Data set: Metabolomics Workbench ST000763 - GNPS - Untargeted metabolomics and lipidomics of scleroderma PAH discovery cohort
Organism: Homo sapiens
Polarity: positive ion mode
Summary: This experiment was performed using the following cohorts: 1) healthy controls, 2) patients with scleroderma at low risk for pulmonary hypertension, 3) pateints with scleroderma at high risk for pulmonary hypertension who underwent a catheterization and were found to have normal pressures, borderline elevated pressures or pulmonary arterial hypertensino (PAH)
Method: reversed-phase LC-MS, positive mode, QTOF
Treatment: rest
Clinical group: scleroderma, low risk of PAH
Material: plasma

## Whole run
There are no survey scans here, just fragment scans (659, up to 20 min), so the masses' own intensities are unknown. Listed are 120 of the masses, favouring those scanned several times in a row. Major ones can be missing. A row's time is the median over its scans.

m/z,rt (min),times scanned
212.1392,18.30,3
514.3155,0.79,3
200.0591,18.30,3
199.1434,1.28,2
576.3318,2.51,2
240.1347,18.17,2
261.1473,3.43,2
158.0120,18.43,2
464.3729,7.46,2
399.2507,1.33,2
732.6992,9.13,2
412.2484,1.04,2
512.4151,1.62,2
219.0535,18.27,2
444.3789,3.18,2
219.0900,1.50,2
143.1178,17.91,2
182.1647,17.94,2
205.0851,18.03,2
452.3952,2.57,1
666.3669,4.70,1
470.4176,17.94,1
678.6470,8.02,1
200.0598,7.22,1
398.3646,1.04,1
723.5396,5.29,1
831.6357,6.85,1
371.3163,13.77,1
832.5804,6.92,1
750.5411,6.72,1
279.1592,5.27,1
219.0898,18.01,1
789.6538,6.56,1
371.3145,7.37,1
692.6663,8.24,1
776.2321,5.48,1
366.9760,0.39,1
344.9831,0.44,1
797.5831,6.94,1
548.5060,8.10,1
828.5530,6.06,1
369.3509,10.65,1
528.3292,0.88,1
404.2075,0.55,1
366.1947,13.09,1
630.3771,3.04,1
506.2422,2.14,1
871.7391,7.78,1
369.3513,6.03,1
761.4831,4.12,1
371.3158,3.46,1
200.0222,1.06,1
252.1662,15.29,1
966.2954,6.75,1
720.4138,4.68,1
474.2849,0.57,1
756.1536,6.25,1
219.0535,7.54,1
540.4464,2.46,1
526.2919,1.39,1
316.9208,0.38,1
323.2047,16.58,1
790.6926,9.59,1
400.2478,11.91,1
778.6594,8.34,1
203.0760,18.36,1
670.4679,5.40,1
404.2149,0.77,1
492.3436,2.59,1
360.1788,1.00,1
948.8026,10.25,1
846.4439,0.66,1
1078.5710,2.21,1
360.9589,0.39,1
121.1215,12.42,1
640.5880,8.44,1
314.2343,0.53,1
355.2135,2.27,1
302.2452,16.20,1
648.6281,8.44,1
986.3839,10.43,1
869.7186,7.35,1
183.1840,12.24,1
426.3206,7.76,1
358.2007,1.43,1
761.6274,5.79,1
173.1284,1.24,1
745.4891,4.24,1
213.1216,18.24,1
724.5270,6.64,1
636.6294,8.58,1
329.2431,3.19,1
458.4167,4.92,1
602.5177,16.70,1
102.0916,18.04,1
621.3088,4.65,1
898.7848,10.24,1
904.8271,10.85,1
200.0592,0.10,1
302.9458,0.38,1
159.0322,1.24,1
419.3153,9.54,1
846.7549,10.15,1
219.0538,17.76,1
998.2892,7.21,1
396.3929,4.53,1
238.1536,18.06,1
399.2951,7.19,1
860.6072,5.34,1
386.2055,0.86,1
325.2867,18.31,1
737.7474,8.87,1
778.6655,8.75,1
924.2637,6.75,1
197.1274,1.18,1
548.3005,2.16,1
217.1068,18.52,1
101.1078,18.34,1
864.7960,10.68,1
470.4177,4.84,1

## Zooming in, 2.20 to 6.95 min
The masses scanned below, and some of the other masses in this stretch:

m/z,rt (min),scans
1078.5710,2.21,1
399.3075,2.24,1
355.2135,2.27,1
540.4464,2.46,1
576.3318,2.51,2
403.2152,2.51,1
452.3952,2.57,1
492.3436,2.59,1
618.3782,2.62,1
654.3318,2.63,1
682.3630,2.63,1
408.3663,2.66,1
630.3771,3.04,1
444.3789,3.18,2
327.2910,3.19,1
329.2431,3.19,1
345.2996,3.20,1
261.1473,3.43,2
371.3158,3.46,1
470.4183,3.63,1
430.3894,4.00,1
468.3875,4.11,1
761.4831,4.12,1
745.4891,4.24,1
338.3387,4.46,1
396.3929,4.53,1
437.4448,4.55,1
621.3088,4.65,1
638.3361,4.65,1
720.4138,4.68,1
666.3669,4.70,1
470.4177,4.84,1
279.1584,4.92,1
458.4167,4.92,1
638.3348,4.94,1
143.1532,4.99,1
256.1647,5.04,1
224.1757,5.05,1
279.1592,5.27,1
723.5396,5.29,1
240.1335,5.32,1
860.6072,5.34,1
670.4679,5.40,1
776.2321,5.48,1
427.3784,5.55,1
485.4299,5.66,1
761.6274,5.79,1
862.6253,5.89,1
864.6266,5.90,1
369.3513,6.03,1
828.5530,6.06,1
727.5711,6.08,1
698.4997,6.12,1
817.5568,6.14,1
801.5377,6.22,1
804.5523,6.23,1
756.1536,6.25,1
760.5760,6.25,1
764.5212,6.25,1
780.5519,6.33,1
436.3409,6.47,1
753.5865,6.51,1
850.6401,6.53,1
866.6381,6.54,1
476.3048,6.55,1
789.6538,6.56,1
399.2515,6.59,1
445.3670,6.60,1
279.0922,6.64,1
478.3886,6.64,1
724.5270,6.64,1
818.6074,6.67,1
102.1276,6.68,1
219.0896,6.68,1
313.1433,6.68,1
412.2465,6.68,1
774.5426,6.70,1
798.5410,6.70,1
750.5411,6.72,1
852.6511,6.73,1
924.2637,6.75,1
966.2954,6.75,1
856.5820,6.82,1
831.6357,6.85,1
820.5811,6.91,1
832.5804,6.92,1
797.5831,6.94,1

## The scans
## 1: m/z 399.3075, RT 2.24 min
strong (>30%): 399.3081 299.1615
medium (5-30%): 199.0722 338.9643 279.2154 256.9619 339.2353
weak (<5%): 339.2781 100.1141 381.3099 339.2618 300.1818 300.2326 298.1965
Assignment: The ion is C21H44NaO5+. Another ion of the same compound would help confirm this.

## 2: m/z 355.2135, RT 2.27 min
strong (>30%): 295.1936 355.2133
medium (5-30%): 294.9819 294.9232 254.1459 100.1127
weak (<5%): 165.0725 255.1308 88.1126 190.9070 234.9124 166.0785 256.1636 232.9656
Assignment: Losses from the precursor: C2H4O2 to 295.1936. Low-mass fragments fit 100.1127 C6H14N+. Formula candidates: C18H32N2O3P+, score 0.09. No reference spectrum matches.

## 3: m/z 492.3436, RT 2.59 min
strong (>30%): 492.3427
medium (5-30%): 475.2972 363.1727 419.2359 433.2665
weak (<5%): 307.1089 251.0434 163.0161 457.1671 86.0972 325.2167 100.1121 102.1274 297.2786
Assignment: Low-mass fragments fit 102.1274 C6H16N+, 100.1121 C6H14N+, 86.0972 C5H12N+. Formula: undetermined. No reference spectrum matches.

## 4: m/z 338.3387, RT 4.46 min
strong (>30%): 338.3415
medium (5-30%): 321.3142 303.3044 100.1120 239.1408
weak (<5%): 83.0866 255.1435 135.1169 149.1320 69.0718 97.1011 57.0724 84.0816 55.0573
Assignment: Ion C22H44NO+, likely [M+H]+ of C22H43NO; structure open. Likely class: Fatty Acyls.
Peak assignments:
  338.3415 = C22H44NO+ precursor
  321.3142 = C22H41O+ loss of NH3
  303.3044 = C22H39+ loss of H2O + NH3
  149.1320 = C11H17+
  135.1169 = C10H15+
  100.1120 = C6H14N+
  97.1011 = C7H13+
  84.0816 = C5H10N+
  83.0866 = C6H11+

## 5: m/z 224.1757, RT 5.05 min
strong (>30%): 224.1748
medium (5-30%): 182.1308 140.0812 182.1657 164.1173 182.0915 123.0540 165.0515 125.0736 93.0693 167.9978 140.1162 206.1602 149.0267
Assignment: Losses from the precursor: C2H2O to 182.1657. Low-mass fragments fit 93.0693 C7H9+. Formula: undetermined. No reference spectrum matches.

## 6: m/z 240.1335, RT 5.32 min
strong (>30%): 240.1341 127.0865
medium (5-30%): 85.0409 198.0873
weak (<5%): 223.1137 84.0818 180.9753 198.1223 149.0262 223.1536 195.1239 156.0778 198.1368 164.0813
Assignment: Tentative composition C11H18N3O3+.
Peak assignments:
  240.1341 = C11H18N3O3+ precursor
  198.1223 = C9H16N3O2+ loss of C2H2O
  198.0873 = C8H12N3O3+ loss of C3H6
  127.0865 = C6H11N2O+ loss of C5H7NO2
  84.0818 = C5H10N+ loss of C6H8N2O3

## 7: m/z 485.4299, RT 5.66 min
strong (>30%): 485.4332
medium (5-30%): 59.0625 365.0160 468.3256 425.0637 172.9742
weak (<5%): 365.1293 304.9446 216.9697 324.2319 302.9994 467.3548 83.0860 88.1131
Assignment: Low-mass fragments fit 88.1131 C5H14N+, 83.0860 C6H11+. Formula: undetermined. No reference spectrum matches.

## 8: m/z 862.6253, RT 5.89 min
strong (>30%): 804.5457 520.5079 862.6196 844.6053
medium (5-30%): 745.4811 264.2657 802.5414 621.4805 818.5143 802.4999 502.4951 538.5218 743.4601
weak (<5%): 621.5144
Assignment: Ion C46H88NO13+, likely [M+H]+ of C46H87NO13; structure open. Likely class: Sphingolipids.
Peak assignments:
  862.6196 = C46H88NO13+ precursor
  804.5457 = C42H78NO13+ loss of C4H10
  802.5414 = C43H78O13+•
  538.5218 = C34H68NO3+
  520.5079 = C34H66NO2+
  502.4951 = C34H64NO+

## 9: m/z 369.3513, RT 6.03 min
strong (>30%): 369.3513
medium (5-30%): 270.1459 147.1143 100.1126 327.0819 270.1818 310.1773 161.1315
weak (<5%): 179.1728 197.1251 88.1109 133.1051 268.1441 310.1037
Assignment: The ion is C27H45+. A better scan would help confirm this.

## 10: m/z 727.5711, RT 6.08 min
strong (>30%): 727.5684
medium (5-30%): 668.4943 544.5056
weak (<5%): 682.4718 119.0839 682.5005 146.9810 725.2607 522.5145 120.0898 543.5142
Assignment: Losses from the precursor: C3H9N to 668.4943. Formula candidates: C39H81N2NaO6P+, score 0.17. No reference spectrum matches.

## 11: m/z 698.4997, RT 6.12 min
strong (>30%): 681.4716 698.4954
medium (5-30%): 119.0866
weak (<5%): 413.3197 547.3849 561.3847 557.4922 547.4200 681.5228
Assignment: Tentative composition C42H68NO7+.
Ranked candidates for C42H64O7 [M+NH4]+:
  CCCCCCCCCCCCCCCCCC(=O)OCC(O)C1OC(c2ccc(C)c(C)c2)OC2COC(c3ccc(C)c(C)c3)OC21 14%
  something else 86%
Peak assignments:
  698.4954 = C42H68NO7+ precursor
  681.4716 = C42H65O7+ loss of NH3
  119.0866 = C9H11+

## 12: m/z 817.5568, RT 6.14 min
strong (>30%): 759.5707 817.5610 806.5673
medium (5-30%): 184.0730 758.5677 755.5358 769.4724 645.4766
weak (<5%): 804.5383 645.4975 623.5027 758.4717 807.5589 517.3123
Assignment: Tentative composition C45H80NNaO8P+. What was isolated is the M+1 isotope of that ion.

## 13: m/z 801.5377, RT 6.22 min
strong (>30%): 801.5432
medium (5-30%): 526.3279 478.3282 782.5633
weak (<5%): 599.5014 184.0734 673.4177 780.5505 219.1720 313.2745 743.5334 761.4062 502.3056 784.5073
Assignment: Likely the lipid PS 36:4 (C42H74NO10P, [M+NH4]+).
Peak assignments:
  801.5432 = C42H78N2O10P+ precursor
  784.5073 = C42H75NO10P+ loss of NH3
  743.5334 = C40H76N2O8P+ loss of C2H2O2
  526.3279 = C28H49NO6P+
  478.3282 = C24H49NO6P+
  184.0734 = C5H15NO4P+

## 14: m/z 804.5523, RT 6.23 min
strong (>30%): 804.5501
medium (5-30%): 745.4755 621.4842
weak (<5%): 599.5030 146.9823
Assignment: Ion C44H80NNaO8P+, likely [M+Na]+ of C44H80NO8P; structure open. Likely class: Glycerophospholipids.
Peak assignments:
  804.5501 = C44H80NNaO8P+ precursor
  745.4755 = C41H71NaO8P+ loss of C3H9N

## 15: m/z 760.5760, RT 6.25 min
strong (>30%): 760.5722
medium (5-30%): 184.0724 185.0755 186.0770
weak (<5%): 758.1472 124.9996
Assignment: Likely the lipid PC 34:2 (C42H80NO8P, [M+H]+). What was isolated is the M+2 isotope of that ion.

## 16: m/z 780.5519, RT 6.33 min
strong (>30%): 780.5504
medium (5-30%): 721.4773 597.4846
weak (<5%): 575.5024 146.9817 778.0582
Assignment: Likely the lipid PC 36:5 (C44H79NO8P, [M]+). A better scan would help confirm this.
Peak assignments:
  780.5504 = C44H79NO8P+ precursor
  721.4773 = C41H70O8P+ loss of C3H9N
  575.5024 = C37H67O4+

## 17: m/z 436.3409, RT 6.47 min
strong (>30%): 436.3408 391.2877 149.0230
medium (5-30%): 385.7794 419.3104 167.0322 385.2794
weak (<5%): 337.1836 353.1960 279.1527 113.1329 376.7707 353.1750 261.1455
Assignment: The ion is C26H46NO4+. A better scan would help confirm this.

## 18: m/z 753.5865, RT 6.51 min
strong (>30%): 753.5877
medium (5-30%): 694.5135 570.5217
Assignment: [M+Na]+ of SM 36:1;O2, C41H83N2O6P.
Peak assignments:
  753.5877 = C41H83N2NaO6P+ precursor
  694.5135 = C38H74NNaO6P+ loss of C3H9N

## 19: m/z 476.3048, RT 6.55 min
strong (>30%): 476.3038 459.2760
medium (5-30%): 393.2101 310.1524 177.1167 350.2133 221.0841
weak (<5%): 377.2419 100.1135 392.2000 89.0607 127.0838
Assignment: Losses from the precursor: NH3 to 459.2760. Low-mass fragments fit 89.0607 C4H9O2+. Formula: undetermined. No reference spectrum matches.

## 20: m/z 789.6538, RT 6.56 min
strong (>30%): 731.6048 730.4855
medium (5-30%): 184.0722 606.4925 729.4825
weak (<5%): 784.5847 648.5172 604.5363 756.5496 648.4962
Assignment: Tentative composition C44H90N2O7P+. A better scan would help confirm this.
Peak assignments:
  731.6048 = C41H84N2O6P+ loss of C3H6O
  184.0722 = C5H15NO4P+

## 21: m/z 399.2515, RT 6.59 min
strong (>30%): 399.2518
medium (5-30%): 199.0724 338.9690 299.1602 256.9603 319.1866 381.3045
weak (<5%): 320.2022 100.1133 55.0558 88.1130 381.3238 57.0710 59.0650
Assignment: [M+H]+ of C18H39O7P: Tri(butoxyethyl)phosphate, CCCCOCCOP(=O)(OCCOCCCC)OCCOCCCC, or an isomer much like it.

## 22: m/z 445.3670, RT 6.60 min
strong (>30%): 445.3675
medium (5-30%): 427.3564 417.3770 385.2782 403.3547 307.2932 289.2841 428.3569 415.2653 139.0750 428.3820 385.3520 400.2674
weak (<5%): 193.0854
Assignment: Tentative composition C29H49O3+.

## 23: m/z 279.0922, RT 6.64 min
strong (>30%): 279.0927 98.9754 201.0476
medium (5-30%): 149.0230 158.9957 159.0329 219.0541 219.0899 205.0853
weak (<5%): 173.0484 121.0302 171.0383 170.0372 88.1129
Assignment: Likely metal adduct ion.

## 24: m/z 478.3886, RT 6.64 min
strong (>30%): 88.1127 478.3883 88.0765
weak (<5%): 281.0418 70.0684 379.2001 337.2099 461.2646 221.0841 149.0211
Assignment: Tentative composition C29H52NO4+.
Peak assignments:
  478.3883 = C29H52NO4+ precursor
  88.1127 = C5H14N+
  88.0765 = C4H10NO+

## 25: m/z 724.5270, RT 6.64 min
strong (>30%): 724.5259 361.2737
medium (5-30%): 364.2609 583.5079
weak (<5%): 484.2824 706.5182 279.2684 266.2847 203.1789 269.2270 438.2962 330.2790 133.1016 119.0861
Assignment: Tentatively the lipid PE O-36:5 (C41H74NO7P, [M+H]+).
Peak assignments:
  724.5259 = C41H75NO7P+ precursor
  706.5182 = C41H73NO6P+ loss of H2O
  583.5079 = C39H67O3+ loss of C2H8NO4P
  484.2824 = C25H43NO6P+
  361.2737 = C23H37O3+
  279.2684 = C19H35O+
  266.2847 = C18H36N+

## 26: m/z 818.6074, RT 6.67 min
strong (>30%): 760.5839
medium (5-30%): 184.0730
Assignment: Tentative composition C48H85NO7P+. A better scan would help confirm this.

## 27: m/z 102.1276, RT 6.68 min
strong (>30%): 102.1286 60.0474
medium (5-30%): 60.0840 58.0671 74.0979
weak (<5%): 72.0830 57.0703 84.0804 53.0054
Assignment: Tentative composition C6H16N+.

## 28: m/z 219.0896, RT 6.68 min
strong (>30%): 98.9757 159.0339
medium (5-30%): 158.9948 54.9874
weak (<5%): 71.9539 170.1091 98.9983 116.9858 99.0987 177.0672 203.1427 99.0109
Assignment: Likely metal adduct ion.

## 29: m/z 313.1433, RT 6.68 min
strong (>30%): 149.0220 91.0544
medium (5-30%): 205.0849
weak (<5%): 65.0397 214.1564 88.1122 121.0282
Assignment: [M+H]+ of C19H20O4; probably Benzyl butyl phthalate, CCCCOC(=O)c1ccccc1C(=O)OCc1ccccc1 or a near isomer. Likely class: Benzene and substituted derivatives.
Ranked candidates for C19H20O4 [M+H]+:
  Benzyl butyl phthalate, CCCCOC(=O)c1ccccc1C(=O)OCc1ccccc1 45%
  something else 55%
Peak assignments:
  205.0849 = C12H13O3+ loss of C7H8O
  149.0220 = C8H5O3+ loss of C11H16O
  91.0544 = C7H7+

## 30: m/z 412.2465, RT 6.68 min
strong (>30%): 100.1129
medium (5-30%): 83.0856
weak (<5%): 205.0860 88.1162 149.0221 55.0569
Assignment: Low-mass fragments fit 100.1129 C6H14N+, 83.0856 C6H11+. Formula candidates: C25H34NO4+, score 0.42. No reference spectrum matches.

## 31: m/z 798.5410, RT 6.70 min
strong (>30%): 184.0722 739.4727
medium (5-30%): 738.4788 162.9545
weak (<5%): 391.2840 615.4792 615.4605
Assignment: Likely the lipid PC 34:1 (C42H82NO8P, [M+K]+).
Peak assignments:
  739.4727 = C39H73KO8P+ loss of C3H9N
  738.4788 = C39H74KNO7P+ loss of C3H8O
  391.2840 = C24H39O4+
  162.9545 = C2H5KO4P+

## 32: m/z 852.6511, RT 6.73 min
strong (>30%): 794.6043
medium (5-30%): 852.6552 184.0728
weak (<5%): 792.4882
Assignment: Tentative composition C47H92NNaO8P+. Another ion of the same compound would help confirm this.

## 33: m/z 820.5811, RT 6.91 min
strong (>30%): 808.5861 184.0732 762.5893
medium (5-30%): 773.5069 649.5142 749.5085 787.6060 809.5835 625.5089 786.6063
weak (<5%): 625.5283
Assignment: Tentative composition C47H83NO8P+.
Peak assignments:
  749.5085 = C43H74O8P+ loss of C4H9N
  184.0732 = C5H15NO4P+

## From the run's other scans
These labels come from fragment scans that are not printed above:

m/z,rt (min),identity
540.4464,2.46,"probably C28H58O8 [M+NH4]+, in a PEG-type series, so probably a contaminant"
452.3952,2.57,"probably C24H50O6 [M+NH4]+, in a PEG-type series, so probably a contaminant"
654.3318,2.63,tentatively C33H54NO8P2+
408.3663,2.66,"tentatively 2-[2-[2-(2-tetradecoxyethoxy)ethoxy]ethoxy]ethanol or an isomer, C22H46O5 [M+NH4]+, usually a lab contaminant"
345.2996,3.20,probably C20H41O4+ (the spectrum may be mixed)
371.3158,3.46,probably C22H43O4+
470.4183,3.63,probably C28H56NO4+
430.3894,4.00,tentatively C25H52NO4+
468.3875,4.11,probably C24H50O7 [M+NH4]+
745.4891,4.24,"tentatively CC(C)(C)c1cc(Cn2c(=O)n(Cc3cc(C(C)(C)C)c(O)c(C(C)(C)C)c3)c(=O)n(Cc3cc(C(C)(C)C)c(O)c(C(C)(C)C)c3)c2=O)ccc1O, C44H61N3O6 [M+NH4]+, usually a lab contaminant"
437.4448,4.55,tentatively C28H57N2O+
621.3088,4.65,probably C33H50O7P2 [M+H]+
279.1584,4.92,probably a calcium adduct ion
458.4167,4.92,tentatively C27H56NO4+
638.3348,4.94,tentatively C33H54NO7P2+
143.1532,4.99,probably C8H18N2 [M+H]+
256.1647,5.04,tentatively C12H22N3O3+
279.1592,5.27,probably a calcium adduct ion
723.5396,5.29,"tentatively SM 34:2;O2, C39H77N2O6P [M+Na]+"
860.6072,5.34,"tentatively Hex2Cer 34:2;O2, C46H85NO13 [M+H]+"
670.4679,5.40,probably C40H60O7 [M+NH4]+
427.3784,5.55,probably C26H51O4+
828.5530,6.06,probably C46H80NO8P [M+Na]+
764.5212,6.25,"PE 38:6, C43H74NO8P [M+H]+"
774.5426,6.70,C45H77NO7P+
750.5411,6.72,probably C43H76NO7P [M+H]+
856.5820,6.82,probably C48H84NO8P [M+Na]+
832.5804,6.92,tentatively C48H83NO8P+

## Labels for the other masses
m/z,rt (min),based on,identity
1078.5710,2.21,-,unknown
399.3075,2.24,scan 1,probably C21H44NaO5+
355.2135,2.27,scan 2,unknown
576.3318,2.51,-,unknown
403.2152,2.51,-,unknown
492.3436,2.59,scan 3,unknown
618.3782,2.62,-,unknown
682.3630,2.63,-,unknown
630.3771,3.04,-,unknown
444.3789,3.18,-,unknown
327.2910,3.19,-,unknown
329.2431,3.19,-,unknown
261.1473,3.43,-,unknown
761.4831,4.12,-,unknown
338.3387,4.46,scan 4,probably C22H43NO [M+H]+
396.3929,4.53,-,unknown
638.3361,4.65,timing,probably [M+NH4]+ of the molecule that gives 621.3088 (C33H50O7P2)
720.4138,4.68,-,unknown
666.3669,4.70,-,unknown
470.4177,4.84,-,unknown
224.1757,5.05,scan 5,unknown
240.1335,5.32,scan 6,tentatively C11H18N3O3+
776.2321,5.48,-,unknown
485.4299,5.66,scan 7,unknown
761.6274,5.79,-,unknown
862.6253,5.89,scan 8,probably C46H87NO13 [M+H]+
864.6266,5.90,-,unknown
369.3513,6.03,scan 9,probably C27H45+
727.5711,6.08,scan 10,unknown
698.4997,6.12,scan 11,tentatively C42H68NO7+
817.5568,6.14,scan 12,perhaps an isotope peak of C45H80NNaO8P+
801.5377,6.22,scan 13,"likely PS 36:4, C42H74NO10P [M+NH4]+"
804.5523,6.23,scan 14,probably C44H80NO8P [M+Na]+
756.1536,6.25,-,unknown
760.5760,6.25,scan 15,perhaps an isotope peak of C42H81NO8P+
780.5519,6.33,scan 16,"likely PC 36:5, C44H79NO8P [M]+"
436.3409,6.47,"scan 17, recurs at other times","probably C26H46NO4+ (perhaps background, or a peak's tail)"
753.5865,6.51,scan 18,"SM 36:1;O2, C41H83N2O6P [M+Na]+"
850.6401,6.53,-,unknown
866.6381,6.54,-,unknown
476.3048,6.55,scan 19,unknown
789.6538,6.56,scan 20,tentatively C44H90N2O7P+
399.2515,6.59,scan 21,"likely Tri(butoxyethyl)phosphate or an isomer, C18H39O7P [M+H]+, usually a lab contaminant"
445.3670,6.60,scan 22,tentatively C29H49O3+
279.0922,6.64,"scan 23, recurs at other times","probably a metal adduct ion (perhaps background, or a peak's tail)"
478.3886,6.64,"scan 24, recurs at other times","tentatively C29H52NO4+ (perhaps background, or a peak's tail)"
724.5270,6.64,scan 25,"tentatively PE O-36:5, C41H74NO7P [M+H]+"
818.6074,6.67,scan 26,tentatively C48H85NO7P+
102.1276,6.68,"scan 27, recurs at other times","tentatively C6H16N+ (perhaps background, or a peak's tail)"
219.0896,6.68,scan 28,probably a metal adduct ion
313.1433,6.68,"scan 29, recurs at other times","likely Benzyl butyl phthalate or an isomer, C19H20O4 [M+H]+, usually a lab contaminant (perhaps background, or a peak's tail)"
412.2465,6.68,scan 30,unknown
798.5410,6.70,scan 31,"likely PC 34:1, C42H82NO8P [M+K]+"
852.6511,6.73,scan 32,tentatively C47H92NNaO8P+
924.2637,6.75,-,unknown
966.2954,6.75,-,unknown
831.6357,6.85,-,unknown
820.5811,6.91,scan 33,tentatively C47H83NO8P+
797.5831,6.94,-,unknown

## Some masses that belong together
- At 4.65 min, 2 masses probably come from one molecule, C33H50O7P2: 621.3088 [M+H]+ and 638.3361 [M+NH4]+.